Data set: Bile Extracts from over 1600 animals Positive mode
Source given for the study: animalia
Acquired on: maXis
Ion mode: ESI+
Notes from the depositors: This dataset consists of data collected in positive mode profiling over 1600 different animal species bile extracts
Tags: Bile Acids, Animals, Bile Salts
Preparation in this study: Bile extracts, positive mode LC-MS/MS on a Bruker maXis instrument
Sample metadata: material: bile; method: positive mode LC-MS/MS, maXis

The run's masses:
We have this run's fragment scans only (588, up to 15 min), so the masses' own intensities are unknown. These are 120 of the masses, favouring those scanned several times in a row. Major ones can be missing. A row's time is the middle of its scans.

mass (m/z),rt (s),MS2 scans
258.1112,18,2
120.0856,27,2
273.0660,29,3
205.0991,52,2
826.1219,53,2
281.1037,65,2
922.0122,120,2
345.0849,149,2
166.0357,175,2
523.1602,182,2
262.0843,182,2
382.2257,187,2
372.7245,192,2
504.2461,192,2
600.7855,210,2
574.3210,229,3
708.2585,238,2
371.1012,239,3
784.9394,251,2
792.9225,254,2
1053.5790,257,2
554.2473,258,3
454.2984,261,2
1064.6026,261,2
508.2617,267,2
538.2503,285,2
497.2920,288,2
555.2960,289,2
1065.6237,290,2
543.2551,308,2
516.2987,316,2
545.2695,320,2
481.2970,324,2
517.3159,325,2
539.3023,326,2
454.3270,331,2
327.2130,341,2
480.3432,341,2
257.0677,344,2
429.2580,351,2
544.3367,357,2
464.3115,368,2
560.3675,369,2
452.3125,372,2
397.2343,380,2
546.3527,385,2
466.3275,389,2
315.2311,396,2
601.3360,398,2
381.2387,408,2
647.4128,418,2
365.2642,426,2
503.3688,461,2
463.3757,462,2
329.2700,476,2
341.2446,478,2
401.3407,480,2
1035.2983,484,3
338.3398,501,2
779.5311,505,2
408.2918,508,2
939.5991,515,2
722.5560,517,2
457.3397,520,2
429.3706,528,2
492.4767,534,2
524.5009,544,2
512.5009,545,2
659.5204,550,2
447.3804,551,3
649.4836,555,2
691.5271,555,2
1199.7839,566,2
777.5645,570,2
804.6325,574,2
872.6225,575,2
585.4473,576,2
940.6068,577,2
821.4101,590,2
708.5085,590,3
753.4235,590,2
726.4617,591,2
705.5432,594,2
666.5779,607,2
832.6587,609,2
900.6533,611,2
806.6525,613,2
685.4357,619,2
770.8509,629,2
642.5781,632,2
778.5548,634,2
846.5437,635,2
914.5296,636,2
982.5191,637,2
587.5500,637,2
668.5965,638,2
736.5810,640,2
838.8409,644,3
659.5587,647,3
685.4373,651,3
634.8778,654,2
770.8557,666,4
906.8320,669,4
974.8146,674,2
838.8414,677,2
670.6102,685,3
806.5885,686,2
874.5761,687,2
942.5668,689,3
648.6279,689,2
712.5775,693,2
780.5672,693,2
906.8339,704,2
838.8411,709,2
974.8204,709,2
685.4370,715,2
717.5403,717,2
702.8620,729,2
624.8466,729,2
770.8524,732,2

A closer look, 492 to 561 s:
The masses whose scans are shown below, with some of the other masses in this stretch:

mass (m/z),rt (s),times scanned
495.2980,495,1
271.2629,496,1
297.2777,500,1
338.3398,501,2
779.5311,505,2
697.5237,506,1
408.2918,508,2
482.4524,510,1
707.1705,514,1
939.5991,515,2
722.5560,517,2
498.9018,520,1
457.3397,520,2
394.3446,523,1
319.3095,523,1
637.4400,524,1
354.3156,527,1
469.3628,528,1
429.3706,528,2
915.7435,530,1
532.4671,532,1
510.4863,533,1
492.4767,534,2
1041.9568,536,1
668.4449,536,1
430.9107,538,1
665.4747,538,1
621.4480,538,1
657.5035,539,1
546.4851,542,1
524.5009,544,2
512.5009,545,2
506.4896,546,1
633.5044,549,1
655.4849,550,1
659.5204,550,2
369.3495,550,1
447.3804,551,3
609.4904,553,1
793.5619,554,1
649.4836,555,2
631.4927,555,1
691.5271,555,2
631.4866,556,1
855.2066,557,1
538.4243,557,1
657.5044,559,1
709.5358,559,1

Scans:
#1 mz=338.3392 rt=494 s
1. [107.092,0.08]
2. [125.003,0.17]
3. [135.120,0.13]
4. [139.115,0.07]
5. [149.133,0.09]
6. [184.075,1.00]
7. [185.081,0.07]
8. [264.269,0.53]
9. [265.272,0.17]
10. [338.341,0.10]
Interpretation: Tentative formulas, best first: C22H44NO+ 0.34. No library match.

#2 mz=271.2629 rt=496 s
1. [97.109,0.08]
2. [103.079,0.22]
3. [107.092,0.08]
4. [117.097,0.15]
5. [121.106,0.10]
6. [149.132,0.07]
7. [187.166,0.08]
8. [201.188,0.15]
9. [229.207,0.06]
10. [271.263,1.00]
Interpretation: Composition C17H35O2+; not identified further. A better scan would help confirm this.

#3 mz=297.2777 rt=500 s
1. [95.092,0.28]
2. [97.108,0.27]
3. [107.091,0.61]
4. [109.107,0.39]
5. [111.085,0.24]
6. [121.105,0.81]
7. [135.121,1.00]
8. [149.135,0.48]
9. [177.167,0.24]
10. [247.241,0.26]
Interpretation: Tentative composition C19H37O2+. A better scan would help confirm this. Much of the strong signal is not assigned to this ion.

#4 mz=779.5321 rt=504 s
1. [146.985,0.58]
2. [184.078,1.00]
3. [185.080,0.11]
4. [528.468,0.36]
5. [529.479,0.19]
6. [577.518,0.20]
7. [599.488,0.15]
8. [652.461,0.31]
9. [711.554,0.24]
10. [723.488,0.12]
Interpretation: Ion C43H76N2O8P+, likely [M+H-H2O]+ of C43H77N2O9P; structure open. A better scan would help confirm this.
Peak assignments:
  m/z 146.985 C4H4O4P+

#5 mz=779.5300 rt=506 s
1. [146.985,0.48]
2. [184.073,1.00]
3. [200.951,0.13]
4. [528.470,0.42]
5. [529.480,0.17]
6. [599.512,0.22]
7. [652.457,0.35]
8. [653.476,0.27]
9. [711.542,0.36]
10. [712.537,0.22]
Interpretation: Tentative composition C43H76N2O8P+. A better scan would help confirm this.
Peak assignments:
  m/z 184.073 C5H15NO4P+
  m/z 146.985 C4H4O4P+

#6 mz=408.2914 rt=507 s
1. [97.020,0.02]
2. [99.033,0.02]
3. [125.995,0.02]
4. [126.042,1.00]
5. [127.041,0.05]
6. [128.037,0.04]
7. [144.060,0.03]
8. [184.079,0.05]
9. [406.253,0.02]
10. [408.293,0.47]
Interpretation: Tentative composition C24H42NO2S+. A better scan would help confirm this. Much of the strong signal is not assigned to this ion.

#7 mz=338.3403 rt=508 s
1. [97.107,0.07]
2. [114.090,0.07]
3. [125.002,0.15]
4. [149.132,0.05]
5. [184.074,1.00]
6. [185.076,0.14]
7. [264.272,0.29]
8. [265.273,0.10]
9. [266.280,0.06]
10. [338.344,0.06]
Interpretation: Tentative formulas, best first: C22H44NO+ 0.38. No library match.

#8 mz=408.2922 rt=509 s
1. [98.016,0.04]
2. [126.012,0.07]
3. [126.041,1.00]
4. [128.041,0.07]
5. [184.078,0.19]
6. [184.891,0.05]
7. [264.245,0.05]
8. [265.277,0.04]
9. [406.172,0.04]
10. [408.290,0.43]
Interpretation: Tentative composition C24H42NO2S+. A better scan would help confirm this. Much of the strong signal is not assigned to this ion.

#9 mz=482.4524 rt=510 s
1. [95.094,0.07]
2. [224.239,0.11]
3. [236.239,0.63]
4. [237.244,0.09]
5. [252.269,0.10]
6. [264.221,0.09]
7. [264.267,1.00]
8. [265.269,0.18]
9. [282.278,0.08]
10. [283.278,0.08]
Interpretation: Tentative composition C30H60NO3+. A better scan would help confirm this.
Peak assignments:
  m/z 282.278 C18H36NO+
  m/z 264.267 C18H34N+
  m/z 252.269 C17H34N+
  m/z 236.239 C16H30N+
  m/z 224.239 C15H30N+

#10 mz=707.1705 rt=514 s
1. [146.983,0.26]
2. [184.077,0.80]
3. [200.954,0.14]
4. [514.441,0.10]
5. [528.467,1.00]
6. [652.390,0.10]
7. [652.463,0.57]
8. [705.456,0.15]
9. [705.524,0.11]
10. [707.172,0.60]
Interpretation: Likely siloxane background ion. A better scan would help confirm this.

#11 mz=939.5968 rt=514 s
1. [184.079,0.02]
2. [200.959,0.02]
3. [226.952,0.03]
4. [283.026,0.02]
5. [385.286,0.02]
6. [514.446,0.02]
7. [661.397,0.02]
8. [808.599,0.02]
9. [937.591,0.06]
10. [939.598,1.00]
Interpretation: Tentative composition C49H89NaO13P+. A better scan would help confirm this.

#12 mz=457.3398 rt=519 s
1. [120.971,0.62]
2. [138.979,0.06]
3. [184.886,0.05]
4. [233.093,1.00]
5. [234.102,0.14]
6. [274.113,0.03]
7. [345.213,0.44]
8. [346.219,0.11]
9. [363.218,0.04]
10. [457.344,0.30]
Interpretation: Likely Tris(2-ethylhexyl)phosphate, CCCCC(CC)COP(=O)(OCC(CC)CCCC)OCC(CC)CCCC (C24H51O4P, [M+Na]+).

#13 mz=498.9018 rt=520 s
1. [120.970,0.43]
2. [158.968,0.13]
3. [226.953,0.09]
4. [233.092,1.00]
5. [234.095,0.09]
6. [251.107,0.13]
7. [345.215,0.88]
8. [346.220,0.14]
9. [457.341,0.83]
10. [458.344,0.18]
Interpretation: Likely salt cluster ion. A better scan would help confirm this.

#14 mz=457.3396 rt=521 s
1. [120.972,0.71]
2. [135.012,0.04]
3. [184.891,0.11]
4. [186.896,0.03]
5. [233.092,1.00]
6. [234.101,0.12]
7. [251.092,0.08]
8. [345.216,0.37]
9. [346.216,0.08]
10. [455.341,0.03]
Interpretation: Tentative composition C24H51NaO4P+. A better scan would help confirm this.

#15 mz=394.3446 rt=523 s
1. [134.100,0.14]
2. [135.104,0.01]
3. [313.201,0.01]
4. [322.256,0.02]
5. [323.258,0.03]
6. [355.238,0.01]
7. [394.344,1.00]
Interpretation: Composition C28H44N+; not identified further. A better scan would help confirm this.

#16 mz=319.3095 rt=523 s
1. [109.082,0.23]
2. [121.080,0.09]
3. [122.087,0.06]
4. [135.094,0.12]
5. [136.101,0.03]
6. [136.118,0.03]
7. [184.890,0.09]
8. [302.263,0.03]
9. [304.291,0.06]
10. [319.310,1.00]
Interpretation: Tentative composition C21H39N2+. A better scan would help confirm this.

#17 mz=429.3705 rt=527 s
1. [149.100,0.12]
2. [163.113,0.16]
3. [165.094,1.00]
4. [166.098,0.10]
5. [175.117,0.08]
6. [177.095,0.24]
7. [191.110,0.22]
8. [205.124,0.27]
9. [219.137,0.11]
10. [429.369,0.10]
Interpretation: Composition C29H49O2+; not identified further. A better scan would help confirm this. Much of the strong signal is not assigned to this ion.

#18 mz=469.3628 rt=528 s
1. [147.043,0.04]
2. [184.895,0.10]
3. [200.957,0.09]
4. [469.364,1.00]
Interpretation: Tentative composition C31H49O3+. May be an in-source fragment.

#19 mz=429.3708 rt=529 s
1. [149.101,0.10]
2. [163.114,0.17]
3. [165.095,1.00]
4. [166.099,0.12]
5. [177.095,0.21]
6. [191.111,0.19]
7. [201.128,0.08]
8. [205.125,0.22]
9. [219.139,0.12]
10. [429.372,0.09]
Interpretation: Composition C29H49O2+; not identified further. A better scan would help confirm this. Much of the strong signal is not assigned to this ion.

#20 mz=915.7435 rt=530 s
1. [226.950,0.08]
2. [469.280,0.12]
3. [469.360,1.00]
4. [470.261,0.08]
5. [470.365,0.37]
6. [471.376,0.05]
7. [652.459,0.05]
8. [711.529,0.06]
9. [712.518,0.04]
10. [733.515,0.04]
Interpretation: Tentative composition C58H100NaO6+. A better scan would help confirm this.
Peak assignments:
  m/z 471.376 C29H52NaO3+
  m/z 469.360 C29H50NaO3+

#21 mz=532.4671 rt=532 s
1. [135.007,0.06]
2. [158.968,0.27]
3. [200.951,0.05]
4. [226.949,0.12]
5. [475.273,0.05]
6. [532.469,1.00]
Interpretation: Composition C32H63NNaO3+; not identified further. This ion alone may not settle the call.

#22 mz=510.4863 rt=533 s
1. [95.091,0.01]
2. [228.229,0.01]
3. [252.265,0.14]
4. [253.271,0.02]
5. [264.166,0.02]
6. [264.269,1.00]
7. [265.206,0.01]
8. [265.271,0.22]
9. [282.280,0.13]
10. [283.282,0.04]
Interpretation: Cer 18:1;O2/14:0, C32H63NO3, [M+H]+; ceramide by its class-specific fragments.
Peak assignments:
  m/z 282.280 C18H36NO+
  m/z 264.269 C18H34N+
  m/z 252.265 C17H34N+

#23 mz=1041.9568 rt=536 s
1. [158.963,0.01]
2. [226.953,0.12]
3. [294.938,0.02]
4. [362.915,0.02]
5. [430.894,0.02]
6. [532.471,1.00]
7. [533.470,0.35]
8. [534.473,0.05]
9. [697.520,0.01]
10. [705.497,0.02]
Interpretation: Tentative composition C64H126N2NaO6+. This ion alone may not settle the call. Much of the strong signal is not assigned to this ion.

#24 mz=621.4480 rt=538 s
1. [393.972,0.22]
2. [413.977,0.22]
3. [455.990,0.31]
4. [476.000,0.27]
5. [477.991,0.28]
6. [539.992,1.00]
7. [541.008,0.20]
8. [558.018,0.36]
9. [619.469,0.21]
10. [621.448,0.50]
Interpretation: Tentative composition C38H62NaO5+. This ion alone may not settle the call. Much of the strong signal is not assigned to this ion.

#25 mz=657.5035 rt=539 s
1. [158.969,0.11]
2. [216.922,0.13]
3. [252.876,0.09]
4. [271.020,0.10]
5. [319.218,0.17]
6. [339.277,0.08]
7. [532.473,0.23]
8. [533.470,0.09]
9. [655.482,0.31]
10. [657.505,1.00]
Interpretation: Composition C39H70NaO6+; not identified further. A better scan would help confirm this.

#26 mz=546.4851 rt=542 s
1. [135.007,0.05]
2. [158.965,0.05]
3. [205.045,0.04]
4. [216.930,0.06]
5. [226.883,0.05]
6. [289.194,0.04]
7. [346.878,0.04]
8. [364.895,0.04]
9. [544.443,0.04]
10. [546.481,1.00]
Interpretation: Composition C33H65NNaO3+; not identified further. This ion alone may not settle the call.

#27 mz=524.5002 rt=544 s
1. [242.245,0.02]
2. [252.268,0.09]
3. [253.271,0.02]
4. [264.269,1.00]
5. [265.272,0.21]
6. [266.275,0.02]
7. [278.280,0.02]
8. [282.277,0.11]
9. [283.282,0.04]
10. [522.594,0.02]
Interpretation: [M+H]+ of Cer 18:1;O2/15:0, C33H65NO3 (rule-based lipid annotation).
Peak assignments:
  m/z 282.277 C18H36NO+
  m/z 264.269 C18H34N+
  m/z 252.268 C17H34N+

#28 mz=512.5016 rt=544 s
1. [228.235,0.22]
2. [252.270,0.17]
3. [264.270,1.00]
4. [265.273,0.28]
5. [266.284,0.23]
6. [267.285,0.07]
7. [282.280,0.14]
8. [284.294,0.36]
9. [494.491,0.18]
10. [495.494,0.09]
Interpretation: Ion C32H66NO3+, likely [M+H]+ of C32H65NO3; structure open. Class: Sphingolipids.
Peak assignments:
  m/z 494.491 C32H64NO2+ (H2O lost)
  m/z 284.294 C18H38NO+
  m/z 282.280 C18H36NO+
  m/z 266.284 C18H36N+
  m/z 264.270 C18H34N+
  m/z 252.270 C17H34N+

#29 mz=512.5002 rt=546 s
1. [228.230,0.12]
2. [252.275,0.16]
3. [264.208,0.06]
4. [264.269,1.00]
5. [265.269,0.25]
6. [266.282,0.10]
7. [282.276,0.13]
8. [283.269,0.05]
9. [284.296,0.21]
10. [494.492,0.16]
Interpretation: Ion C32H66NO3+, likely [M+H]+ of C32H65NO3; structure open. Class: Sphingolipids.
Peak assignments:
  m/z 494.492 C32H64NO2+ (H2O lost)
  m/z 284.296 C18H38NO+
  m/z 282.276 C18H36NO+
  m/z 266.282 C18H36N+
  m/z 264.269 C18H34N+
  m/z 228.230 C14H30NO+

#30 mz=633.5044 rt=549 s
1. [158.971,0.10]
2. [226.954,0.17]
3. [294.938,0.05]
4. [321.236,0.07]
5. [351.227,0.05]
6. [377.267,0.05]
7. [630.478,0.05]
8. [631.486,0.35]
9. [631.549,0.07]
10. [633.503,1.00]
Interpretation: Composition C37H70NaO6+; not identified further. A better scan would help confirm this.

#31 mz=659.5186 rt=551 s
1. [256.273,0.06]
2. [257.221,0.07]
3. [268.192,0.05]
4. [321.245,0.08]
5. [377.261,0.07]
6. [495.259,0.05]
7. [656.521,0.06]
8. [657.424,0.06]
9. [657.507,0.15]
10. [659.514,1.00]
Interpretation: Composition C39H72NaO6+; not identified further. A better scan would help confirm this.

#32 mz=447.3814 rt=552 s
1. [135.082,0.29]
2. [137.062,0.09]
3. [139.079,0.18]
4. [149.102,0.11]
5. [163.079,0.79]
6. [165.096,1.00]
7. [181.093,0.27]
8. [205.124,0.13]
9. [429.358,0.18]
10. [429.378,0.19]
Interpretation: Tentative composition C29H51O3+. Much of the strong signal is not assigned to this ion.

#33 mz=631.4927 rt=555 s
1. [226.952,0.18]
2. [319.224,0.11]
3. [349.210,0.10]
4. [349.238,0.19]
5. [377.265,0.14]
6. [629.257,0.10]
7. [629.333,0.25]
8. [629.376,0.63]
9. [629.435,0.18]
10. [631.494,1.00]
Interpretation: Composition C37H68NaO6+; not identified further. A better scan would help confirm this.

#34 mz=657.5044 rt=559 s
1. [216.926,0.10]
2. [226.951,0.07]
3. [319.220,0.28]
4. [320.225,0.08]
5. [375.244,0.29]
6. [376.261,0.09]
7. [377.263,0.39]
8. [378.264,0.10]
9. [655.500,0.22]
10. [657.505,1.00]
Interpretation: Tentative composition C39H70NaO6+. A better scan would help confirm this.

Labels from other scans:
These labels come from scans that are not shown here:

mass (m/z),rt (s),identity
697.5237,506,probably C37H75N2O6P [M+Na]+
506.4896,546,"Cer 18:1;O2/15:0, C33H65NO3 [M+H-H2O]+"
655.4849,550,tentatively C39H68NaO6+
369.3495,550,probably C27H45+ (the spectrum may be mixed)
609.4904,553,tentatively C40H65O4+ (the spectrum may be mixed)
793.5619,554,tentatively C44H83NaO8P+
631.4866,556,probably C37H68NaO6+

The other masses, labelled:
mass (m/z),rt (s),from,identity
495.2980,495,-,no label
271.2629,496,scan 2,probably C17H35O2+
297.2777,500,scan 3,tentatively C19H37O2+ (the spectrum may be mixed)
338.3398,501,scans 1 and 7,no label
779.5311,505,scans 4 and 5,probably C43H77N2O9P [M+H-H2O]+
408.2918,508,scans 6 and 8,tentatively C24H42NO2S+ (the spectrum may be mixed)
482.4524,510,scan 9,tentatively C30H60NO3+
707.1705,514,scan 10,probably a siloxane background ion
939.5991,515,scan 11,tentatively C49H89NaO13P+
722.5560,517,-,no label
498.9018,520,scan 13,probably a salt cluster ion
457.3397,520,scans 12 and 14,"likely Tris(2-ethylhexyl)phosphate, C24H51O4P [M+Na]+, usually a lab contaminant"
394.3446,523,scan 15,probably C28H44N+
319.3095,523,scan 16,tentatively C21H39N2+
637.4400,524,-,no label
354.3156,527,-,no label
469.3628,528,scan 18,tentatively C31H49O3+
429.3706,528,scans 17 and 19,probably C29H49O2+ (the spectrum may be mixed)
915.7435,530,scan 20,tentatively C58H100NaO6+
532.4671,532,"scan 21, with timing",probably [M+Na]+ of the molecule that gives 510.4863 (Cer 18:1;O2/14:0)
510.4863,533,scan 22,"Cer 18:1;O2/14:0, C32H63NO3 [M+H]+"
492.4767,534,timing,probably [M+H-H2O]+ of the molecule that gives 510.4863 (Cer 18:1;O2/14:0)
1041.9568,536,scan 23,tentatively C64H126N2NaO6+ (the spectrum may be mixed)
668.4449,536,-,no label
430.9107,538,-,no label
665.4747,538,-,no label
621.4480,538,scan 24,tentatively C38H62NaO5+ (the spectrum may be mixed)
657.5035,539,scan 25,probably C39H70NaO6+
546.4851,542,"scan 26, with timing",probably [M+Na]+ of the molecule that gives 524.5009 (Cer 18:1;O2/15:0)
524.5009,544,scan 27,"Cer 18:1;O2/15:0, C33H65NO3 [M+H]+"
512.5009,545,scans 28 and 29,probably C32H65NO3 [M+H]+
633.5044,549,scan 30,probably C37H70NaO6+
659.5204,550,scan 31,probably C39H72NaO6+
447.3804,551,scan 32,tentatively C29H51O3+ (the spectrum may be mixed)
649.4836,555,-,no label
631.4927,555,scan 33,probably C37H68NaO6+
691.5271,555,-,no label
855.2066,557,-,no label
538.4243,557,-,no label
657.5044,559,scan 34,tentatively C39H70NaO6+
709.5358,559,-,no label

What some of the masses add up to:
- At 533 s, 3 masses probably come from one molecule, Cer 18:1;O2/14:0 (C32H63NO3): 510.4863 [M+H]+, 532.4671 [M+Na]+ and 492.4767 [M+H-H2O]+.
- At 544 s, 2 masses probably come from one molecule, Cer 18:1;O2/15:0 (C33H65NO3): 524.5009 [M+H]+ and 546.4851 [M+Na]+.